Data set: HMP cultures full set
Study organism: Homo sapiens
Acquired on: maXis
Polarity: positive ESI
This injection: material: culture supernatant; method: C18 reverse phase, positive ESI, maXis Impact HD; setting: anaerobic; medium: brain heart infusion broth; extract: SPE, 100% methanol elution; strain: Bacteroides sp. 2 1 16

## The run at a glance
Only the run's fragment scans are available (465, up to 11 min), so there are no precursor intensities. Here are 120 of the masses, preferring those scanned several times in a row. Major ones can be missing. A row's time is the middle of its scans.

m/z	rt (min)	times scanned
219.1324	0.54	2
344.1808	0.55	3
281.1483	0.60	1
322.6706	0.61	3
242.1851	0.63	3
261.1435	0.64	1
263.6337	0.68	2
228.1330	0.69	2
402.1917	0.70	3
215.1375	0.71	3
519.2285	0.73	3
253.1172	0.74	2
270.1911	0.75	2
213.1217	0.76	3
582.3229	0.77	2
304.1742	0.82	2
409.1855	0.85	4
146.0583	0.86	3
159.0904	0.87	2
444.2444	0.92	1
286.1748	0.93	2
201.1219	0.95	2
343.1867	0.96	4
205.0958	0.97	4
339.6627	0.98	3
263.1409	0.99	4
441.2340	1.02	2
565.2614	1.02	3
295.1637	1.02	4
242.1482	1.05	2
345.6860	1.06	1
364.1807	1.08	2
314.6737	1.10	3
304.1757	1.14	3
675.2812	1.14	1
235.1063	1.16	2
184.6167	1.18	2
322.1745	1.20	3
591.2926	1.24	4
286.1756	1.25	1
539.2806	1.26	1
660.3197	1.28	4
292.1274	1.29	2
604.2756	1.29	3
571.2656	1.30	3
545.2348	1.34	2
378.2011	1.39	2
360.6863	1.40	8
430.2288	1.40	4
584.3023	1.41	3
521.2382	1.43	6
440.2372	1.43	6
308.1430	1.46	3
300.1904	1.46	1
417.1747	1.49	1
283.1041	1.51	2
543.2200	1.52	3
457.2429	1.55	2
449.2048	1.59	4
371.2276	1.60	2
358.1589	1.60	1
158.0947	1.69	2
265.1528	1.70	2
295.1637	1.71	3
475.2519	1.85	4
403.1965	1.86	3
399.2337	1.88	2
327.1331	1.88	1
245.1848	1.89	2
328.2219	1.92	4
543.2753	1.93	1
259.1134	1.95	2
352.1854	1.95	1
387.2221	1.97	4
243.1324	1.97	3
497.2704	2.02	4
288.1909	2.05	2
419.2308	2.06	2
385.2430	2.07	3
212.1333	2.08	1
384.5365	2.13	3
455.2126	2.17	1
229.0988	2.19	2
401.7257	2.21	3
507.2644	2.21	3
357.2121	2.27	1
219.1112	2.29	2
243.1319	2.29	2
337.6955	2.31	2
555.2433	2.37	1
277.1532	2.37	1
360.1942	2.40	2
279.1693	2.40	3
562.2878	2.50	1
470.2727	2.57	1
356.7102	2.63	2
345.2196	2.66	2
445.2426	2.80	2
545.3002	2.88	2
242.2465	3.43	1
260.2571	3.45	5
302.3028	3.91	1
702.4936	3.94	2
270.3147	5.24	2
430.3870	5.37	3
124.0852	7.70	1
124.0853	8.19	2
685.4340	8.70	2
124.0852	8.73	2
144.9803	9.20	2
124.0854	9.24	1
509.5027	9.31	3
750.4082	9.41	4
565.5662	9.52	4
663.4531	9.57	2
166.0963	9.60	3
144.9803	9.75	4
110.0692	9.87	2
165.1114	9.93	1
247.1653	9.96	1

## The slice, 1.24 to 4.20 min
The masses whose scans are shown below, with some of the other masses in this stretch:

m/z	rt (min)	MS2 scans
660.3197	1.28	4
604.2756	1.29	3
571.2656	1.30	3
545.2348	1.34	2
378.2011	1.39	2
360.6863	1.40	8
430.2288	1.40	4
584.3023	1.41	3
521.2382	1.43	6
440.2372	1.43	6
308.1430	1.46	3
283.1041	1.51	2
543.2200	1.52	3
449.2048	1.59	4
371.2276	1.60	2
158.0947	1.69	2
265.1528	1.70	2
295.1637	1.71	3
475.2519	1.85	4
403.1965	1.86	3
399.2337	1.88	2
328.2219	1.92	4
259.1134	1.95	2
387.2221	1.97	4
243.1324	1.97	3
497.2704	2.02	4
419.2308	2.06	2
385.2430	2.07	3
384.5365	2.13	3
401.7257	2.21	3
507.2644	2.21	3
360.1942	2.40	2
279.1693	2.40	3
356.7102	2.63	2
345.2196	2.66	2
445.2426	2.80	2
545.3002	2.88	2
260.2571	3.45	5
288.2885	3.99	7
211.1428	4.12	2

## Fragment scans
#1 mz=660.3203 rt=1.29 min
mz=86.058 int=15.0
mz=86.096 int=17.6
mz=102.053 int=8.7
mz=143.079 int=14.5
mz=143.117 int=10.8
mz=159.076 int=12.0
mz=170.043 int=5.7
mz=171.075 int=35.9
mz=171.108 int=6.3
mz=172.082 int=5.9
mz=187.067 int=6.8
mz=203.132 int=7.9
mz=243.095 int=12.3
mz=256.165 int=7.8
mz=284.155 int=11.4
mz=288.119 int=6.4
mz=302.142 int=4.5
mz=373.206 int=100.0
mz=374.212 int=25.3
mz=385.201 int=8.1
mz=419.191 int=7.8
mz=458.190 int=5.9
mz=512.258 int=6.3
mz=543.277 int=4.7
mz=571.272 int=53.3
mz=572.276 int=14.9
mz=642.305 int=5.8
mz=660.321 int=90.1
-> C27H46N7O12+; most likely C27H45N7O12 as [M+H]+. No structure assigned. This scan alone may not settle the call.
Annotated peaks:
  86.096: C5H12N+
  143.117: C7H15N2O+
  159.076: C6H11N2O3+
  171.075: C7H11N2O3+
  172.082: C5H10N5O2+
  256.165: C12H22N3O3+
  284.155: C8H22N5O6+
  458.190: C18H28N5O9+
  543.277: C23H39N6O9+
  571.272: C24H39N6O10+
  642.305: C27H44N7O11+
  660.321: C27H46N7O12+ (precursor)

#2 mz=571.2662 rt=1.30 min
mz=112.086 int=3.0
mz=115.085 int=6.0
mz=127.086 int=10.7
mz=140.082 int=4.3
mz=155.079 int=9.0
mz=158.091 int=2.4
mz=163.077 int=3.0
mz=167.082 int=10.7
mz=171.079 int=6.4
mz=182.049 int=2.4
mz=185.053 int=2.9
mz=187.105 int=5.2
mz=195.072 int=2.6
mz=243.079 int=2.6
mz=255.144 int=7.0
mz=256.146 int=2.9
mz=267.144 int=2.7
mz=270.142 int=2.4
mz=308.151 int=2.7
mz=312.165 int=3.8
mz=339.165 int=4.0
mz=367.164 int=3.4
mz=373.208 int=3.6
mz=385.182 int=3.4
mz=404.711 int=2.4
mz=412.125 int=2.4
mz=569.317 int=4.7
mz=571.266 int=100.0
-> By mass alone: 115.085 C5H11N2O+.

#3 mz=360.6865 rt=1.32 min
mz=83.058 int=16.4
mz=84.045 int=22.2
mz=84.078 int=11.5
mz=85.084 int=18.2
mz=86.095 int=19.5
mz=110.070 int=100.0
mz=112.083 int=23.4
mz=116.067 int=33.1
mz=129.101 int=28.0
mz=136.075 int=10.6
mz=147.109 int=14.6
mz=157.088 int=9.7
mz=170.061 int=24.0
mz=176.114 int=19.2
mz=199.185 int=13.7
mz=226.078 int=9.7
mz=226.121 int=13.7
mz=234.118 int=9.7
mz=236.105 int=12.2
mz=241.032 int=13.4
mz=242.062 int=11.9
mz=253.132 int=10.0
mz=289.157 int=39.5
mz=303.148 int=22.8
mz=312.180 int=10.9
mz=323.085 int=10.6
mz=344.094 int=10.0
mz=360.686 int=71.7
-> By mass alone: 86.095 C5H12N+, 84.045 C4H6NO+. Often a marker: 86.095 (leucine or isoleucine immonium), 84.045 (glutamate or glutamine fragment); isomers are possible.

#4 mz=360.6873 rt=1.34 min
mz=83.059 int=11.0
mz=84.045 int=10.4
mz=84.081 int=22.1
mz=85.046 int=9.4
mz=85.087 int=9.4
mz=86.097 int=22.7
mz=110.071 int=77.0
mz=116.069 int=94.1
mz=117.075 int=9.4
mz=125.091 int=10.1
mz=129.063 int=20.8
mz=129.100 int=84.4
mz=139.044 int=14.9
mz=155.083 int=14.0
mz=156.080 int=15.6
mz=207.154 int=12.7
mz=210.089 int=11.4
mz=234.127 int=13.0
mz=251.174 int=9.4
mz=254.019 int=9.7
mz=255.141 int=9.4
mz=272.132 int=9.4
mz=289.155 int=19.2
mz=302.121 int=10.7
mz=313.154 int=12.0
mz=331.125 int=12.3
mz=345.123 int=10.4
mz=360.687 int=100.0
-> By mass alone: 156.080 C11H10N+, 116.069 C5H10NO2+, 86.097 C5H12N+, 84.081 C5H10N+, 84.045 C4H6NO+. Often a marker: 86.097 (leucine or isoleucine immonium), 84.081 (lysine or pipecolate immonium); isomers are possible.

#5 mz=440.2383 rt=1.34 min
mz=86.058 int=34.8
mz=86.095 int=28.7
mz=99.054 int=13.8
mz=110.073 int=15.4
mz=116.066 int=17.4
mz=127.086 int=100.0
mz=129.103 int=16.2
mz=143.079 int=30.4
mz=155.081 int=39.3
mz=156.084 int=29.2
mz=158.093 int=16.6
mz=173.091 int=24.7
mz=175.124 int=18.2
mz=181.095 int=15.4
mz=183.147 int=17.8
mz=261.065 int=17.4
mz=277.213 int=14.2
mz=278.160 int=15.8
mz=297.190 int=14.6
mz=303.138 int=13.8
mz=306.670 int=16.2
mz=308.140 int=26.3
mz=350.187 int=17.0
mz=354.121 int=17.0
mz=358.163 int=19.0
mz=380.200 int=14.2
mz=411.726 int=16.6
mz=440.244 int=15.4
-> Best ion formula, uncertain: C25H34N3O2S+. This scan alone may not settle the call.
Annotated peaks:
  99.054: C4H7N2O+
  127.086: C6H11N2O+
  129.103: C6H13N2O+
  155.081: C7H11N2O2+
  156.084: C8H14NS+
  158.093: C6H12N3O2+
  175.124: C11H15N2+
  181.095: C9H13N2O2+
  277.213: C16H27N3O+•
  358.163: C24H24NS+

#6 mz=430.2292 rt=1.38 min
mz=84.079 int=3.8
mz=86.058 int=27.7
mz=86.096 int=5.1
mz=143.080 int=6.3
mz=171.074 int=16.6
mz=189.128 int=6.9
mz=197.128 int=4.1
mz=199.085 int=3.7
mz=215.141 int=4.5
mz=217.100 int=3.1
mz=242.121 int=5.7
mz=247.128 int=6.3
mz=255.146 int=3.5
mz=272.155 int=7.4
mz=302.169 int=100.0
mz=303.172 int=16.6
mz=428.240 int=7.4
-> C18H32N5O7+; most likely C18H31N5O7 as [M+H]+. No structure assigned. This scan alone may not settle the call.
Annotated peaks:
  86.096: C5H12N+
  143.080: C6H11N2O2+
  171.074: C5H9N5O2+•
  189.128: C13H17O+
  197.128: C10H17N2O2+
  215.141: C15H19O+
  247.128: C10H19N2O5+
  272.155: C7H22N5O6+
  302.169: C13H24N3O5+
Possible structures for C18H31N5O7 [M+H]+ (probability):
  CC(C)CC(NC(=O)CN)C(=O)N1CC(O)CC1C(=O)NCC(=O)NC(C)C(=O)O (in silico) (8%)
  CCC(C)C(NC(=O)CN)C(=O)N1CC(O)CC1C(=O)NCC(=O)NC(C)C(=O)O (in silico) (3%)
  not listed (89%)

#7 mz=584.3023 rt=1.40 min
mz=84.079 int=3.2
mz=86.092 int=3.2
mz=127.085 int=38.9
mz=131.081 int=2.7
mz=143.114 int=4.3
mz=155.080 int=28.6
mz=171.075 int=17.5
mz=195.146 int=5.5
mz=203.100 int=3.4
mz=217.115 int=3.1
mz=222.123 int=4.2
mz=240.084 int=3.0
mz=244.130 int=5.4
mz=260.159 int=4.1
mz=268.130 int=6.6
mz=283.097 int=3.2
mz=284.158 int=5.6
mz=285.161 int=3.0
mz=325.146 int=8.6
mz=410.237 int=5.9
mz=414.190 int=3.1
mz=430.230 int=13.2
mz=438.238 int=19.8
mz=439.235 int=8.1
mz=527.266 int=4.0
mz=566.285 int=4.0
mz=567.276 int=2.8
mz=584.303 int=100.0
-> C25H42N7O9+; most likely C25H41N7O9 as [M+H]+. No structure assigned. This scan alone may not settle the call.
Annotated peaks:
  127.085: C6H11N2O+
  131.081: C5H11N2O2+
  155.080: C5H9N5O+•
  171.075: C7H11N2O3+
  195.146: C6H19N4O3+
  222.123: C11H16N3O2+
  240.084: C7H10N7O3+
  438.238: C23H30N6O3+•
  527.266: C24H39N4O9+
  567.276: C25H39N6O9+
  584.303: C25H42N7O9+ (precursor)

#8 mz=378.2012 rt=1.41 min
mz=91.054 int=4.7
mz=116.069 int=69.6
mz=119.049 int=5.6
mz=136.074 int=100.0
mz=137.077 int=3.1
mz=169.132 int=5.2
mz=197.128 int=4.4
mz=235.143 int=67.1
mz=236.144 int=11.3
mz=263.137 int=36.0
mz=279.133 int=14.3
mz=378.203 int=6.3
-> C19H28N3O5+; most likely C19H27N3O5 as [M+H]+. No structure assigned. Likely class: Carboxylic acids and derivatives.
Annotated peaks:
  91.054: C7H7+
  116.069: C5H10NO2+
  119.049: C8H7O+
  136.074: C8H10NO+
  169.132: C9H17N2O+
  197.128: C10H17N2O2+
  235.143: C13H19N2O2+
  263.137: C14H19N2O3+
  279.133: C14H19N2O4+
  378.203: C19H28N3O5+ (precursor)
Possible structures for C19H27N3O5 [M+H]+ (probability):
  Val-Tyr-Pro, CC(C)C(N)C(=O)NC(Cc1ccc(O)cc1)C(=O)N1CCCC1C(=O)O (27%)
  Tyr-Val-Pro, CC(C)C(NC(=O)C(N)Cc1ccc(O)cc1)C(=O)N1CCCC1C(=O)O (20%)
  not listed (53%)

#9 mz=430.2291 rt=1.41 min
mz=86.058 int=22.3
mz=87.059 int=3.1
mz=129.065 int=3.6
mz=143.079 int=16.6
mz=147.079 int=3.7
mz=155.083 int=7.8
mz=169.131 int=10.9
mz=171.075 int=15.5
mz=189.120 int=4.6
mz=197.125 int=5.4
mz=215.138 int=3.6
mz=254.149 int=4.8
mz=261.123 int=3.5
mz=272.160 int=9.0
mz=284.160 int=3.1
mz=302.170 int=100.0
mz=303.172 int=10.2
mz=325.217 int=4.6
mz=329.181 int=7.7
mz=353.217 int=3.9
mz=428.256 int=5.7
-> C18H32N5O7+; most likely C18H31N5O7 as [M+H]+. No structure assigned. Likely class: Carboxylic acids and derivatives. This scan alone may not settle the call.
Annotated peaks:
  171.075: C7H11N2O3+
  197.125: C5H17N4O4+
  254.149: C12H20N3O3+
  272.160: C12H22N3O4+
  302.170: C13H24N3O5+
  329.181: C14H25N4O5+
Possible structures for C18H31N5O7 [M+H]+ (probability):
  CC(C)CC(NC(=O)CN)C(=O)N1CC(O)CC1C(=O)NCC(=O)NC(C)C(=O)O (in silico) (8%)
  CCC(C)C(NC(=O)CN)C(=O)N1CC(O)CC1C(=O)NCC(=O)NC(C)C(=O)O (in silico) (3%)
  not listed (89%)

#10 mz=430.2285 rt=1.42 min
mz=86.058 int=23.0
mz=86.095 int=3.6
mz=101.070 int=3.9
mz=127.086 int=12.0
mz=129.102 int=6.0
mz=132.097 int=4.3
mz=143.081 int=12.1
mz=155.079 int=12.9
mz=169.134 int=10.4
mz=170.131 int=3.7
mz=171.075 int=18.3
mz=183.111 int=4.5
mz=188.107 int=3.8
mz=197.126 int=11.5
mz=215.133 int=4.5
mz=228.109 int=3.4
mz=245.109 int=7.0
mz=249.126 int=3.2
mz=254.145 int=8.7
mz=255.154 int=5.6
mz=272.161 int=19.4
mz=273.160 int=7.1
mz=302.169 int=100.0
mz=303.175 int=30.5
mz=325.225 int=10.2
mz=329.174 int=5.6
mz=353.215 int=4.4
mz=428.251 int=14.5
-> C18H32N5O7+; most likely C18H31N5O7 as [M+H]+. No structure assigned. Likely class: Carboxylic acids and derivatives. This scan alone may not settle the call.
Annotated peaks:
  127.086: C6H11N2O+
  129.102: C6H13N2O+
  143.081: C6H11N2O2+
  155.079: C5H9N5O+•
  169.134: C9H17N2O+
  171.075: C7H11N2O3+
  183.111: C9H15N2O2+
  197.126: C8H15N5O+•
  245.109: C5H17N4O7+
  254.145: C7H20N5O5+
  255.154: C9H23N2O6+
  272.161: C12H22N3O4+
  273.160: C16H21N2O2+
  302.169: C13H24N3O5+
  325.225: C16H29N4O3+
Possible structures for C18H31N5O7 [M+H]+ (probability):
  CC(C)CC(NC(=O)CN)C(=O)N1CC(O)CC1C(=O)NCC(=O)NC(C)C(=O)O (in silico) (8%)
  CCC(C)C(NC(=O)CN)C(=O)N1CC(O)CC1C(=O)NCC(=O)NC(C)C(=O)O (in silico) (3%)
  not listed (89%)

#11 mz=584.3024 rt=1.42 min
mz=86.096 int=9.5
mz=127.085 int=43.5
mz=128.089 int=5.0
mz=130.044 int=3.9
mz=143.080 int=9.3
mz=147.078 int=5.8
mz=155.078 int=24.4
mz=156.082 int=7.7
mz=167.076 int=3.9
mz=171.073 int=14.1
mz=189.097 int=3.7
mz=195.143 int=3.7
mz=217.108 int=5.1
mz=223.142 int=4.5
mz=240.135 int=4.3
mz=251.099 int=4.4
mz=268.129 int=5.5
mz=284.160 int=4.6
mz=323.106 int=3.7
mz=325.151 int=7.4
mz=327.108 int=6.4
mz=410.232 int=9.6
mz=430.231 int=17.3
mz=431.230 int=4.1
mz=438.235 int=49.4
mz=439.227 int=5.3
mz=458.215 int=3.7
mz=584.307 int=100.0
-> C25H42N7O9+; most likely C25H41N7O9 as [M+H]+. No structure assigned. This scan alone may not settle the call.
Annotated peaks:
  86.096: C5H12N+
  147.078: C8H9N3+•
  171.073: C5H9N5O2+•
  189.097: C6H13N4O3+
  327.108: C15H19O8+
  410.232: C14H32N7O7+
  431.230: C22H31N4O5+
  438.235: C20H32N5O6+
  439.227: C19H31N6O6+
  584.307: C25H42N7O9+ (precursor)

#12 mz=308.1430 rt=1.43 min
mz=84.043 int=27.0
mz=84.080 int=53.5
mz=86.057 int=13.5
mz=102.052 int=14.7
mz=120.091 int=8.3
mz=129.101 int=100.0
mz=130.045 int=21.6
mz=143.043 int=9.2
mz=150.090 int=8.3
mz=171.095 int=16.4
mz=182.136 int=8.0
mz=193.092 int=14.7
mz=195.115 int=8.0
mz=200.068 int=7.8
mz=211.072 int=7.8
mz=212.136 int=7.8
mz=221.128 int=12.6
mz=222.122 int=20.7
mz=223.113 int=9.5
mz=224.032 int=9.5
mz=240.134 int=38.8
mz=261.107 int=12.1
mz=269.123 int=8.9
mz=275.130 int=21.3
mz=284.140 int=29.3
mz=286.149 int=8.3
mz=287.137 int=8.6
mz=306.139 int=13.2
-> By mass alone: 84.080 C5H10N+. Often a marker: 84.080 (lysine or pipecolate immonium); isomers are possible.

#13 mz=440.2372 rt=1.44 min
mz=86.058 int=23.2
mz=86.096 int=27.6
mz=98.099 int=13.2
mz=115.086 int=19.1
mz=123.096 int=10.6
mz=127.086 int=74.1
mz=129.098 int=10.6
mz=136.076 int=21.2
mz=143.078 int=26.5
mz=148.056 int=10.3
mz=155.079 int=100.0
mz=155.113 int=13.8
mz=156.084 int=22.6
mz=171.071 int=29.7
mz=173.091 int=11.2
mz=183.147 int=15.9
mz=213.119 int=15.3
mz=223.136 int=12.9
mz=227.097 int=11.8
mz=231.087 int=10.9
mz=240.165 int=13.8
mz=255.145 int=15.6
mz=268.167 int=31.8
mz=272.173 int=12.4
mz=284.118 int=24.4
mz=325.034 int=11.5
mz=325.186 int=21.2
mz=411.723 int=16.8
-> By mass alone: 136.076 C8H10NO+, 115.086 C5H11N2O+, 86.096 C5H12N+. Often a marker: 136.076 (tyrosine immonium), 86.096 (leucine or isoleucine immonium); isomers are possible.

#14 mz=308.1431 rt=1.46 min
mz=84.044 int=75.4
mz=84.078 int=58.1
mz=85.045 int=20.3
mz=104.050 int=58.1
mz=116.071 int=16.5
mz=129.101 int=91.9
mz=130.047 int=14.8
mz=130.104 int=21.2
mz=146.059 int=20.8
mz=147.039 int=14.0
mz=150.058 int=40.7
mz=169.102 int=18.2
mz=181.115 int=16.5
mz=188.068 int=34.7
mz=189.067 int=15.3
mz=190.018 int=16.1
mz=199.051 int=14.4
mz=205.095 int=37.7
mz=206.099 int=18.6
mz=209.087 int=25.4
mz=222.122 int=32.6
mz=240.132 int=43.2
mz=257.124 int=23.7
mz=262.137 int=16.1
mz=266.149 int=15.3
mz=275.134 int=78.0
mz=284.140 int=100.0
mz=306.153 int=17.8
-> Precursor loses CH2O2 to 262.137. By mass alone: 169.102 C13H13+, 116.071 C5H10NO2+, 104.050 C7H6N+, 84.044 C4H6NO+. Often a marker: 84.044 (glutamate or glutamine fragment); isomers are possible.

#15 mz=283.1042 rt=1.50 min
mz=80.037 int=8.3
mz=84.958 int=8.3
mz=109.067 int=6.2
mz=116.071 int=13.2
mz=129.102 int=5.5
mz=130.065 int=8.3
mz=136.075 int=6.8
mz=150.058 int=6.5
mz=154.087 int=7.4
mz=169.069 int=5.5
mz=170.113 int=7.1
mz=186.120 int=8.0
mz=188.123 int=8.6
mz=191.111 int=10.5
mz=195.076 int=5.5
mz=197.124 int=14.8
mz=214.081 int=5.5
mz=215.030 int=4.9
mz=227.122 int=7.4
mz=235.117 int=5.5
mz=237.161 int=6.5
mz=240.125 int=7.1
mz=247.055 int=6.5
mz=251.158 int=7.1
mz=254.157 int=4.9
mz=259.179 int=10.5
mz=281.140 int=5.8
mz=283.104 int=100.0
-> Ion formula C14H16N2NaO3+; adduct and structure open. This ion alone may not settle the call.

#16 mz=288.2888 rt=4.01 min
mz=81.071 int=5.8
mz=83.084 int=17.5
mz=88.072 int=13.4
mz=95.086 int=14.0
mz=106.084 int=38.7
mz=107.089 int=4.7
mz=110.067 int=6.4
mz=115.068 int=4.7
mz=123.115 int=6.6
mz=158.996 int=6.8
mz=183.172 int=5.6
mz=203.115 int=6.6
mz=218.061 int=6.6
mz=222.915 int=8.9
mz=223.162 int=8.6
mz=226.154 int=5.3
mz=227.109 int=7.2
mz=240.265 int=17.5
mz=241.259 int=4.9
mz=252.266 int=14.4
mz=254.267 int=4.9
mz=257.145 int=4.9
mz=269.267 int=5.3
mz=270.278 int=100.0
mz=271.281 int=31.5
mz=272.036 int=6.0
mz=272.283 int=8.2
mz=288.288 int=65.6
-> Ion formula C17H38NO2+; adduct and structure open.
Annotated peaks:
  83.084: C6H11+
  95.086: C7H11+
  123.115: C9H15+
  270.278: C17H36NO+
  288.288: C17H38NO2+ (precursor)
Possible structures for C17H34O2 [M+NH4]+ (probability):
  Methyl hexadecanoate, CCCCCCCCCCCCCCCC(=O)OC (26%)
  FA 17:0, CCCCCCCCCCCCCCCCC(=O)O (9%)
  not listed (65%)

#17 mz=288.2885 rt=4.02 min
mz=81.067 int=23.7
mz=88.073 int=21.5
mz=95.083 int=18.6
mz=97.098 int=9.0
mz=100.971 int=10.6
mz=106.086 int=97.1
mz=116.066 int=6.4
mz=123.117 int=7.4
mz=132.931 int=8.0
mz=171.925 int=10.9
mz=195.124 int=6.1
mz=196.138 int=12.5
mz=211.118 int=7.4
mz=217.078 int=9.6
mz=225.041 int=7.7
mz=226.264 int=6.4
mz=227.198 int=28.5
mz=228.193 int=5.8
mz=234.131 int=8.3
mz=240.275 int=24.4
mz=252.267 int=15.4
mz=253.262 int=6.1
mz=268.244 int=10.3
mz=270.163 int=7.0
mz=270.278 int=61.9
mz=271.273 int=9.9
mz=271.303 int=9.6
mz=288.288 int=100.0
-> Best ion formula, uncertain: C17H38NO2+.
Annotated peaks:
  106.086: C4H12NO2+
  123.117: C9H15+
  252.267: C17H34N+
  270.278: C17H36NO+
  288.288: C17H38NO2+ (precursor)
Possible structures for C17H34O2 [M+NH4]+ (probability):
  FA 17:0, CCCCCCCCCCCCCCCCC(=O)O (22%)
  Methyl hexadecanoate, CCCCCCCCCCCCCCCC(=O)OC (12%)
  not listed (66%)

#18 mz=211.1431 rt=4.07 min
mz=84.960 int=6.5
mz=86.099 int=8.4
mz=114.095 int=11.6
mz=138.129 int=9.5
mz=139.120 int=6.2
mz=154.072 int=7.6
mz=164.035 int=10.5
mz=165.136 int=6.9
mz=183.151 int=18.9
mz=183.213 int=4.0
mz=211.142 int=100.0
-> Ion formula C11H19N2O2+; adduct and structure open.

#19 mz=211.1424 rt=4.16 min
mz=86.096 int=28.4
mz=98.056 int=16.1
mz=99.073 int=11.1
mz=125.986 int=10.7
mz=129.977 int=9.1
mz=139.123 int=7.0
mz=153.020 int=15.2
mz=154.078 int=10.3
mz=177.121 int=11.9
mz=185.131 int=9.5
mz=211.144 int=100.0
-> Best ion formula, uncertain: C11H19N2O2+. This scan alone may not settle the call.

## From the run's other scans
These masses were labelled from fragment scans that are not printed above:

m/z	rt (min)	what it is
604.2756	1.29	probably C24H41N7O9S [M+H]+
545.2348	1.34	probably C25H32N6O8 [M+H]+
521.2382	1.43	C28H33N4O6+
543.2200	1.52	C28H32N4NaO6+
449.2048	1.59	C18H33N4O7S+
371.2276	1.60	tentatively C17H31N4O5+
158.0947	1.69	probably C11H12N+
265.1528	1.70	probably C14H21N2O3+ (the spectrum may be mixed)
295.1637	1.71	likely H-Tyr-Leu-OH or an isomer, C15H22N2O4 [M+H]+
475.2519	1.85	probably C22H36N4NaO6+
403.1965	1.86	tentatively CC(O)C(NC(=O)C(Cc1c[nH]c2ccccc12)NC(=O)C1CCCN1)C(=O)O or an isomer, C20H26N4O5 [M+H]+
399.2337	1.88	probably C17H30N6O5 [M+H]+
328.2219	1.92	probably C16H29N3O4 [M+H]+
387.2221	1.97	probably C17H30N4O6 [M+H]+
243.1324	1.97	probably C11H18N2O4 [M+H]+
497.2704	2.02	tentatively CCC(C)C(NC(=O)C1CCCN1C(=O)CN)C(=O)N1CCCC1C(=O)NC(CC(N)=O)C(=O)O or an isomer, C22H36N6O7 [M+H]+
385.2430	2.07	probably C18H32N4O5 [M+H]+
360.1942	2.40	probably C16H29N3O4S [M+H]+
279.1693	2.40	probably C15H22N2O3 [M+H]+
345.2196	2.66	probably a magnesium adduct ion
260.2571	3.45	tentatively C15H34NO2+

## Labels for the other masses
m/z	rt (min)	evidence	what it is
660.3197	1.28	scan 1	probably C27H45N7O12 [M+H]+
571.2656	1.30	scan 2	unassigned
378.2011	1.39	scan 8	probably C19H27N3O5 [M+H]+
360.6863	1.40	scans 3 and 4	unassigned
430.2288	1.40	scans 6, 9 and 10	probably C18H31N5O7 [M+H]+
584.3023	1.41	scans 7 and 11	probably C25H41N7O9 [M+H]+
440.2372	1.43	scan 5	tentatively C25H34N3O2S+
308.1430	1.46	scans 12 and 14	unassigned
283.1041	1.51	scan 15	probably C14H16N2NaO3+
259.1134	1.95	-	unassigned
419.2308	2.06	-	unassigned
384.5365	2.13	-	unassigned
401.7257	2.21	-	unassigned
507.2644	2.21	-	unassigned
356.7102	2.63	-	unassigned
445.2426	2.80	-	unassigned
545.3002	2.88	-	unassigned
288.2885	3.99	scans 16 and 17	C17H38NO2+
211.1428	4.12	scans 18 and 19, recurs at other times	probably C11H19N2O2+ (perhaps background, or a peak's tail)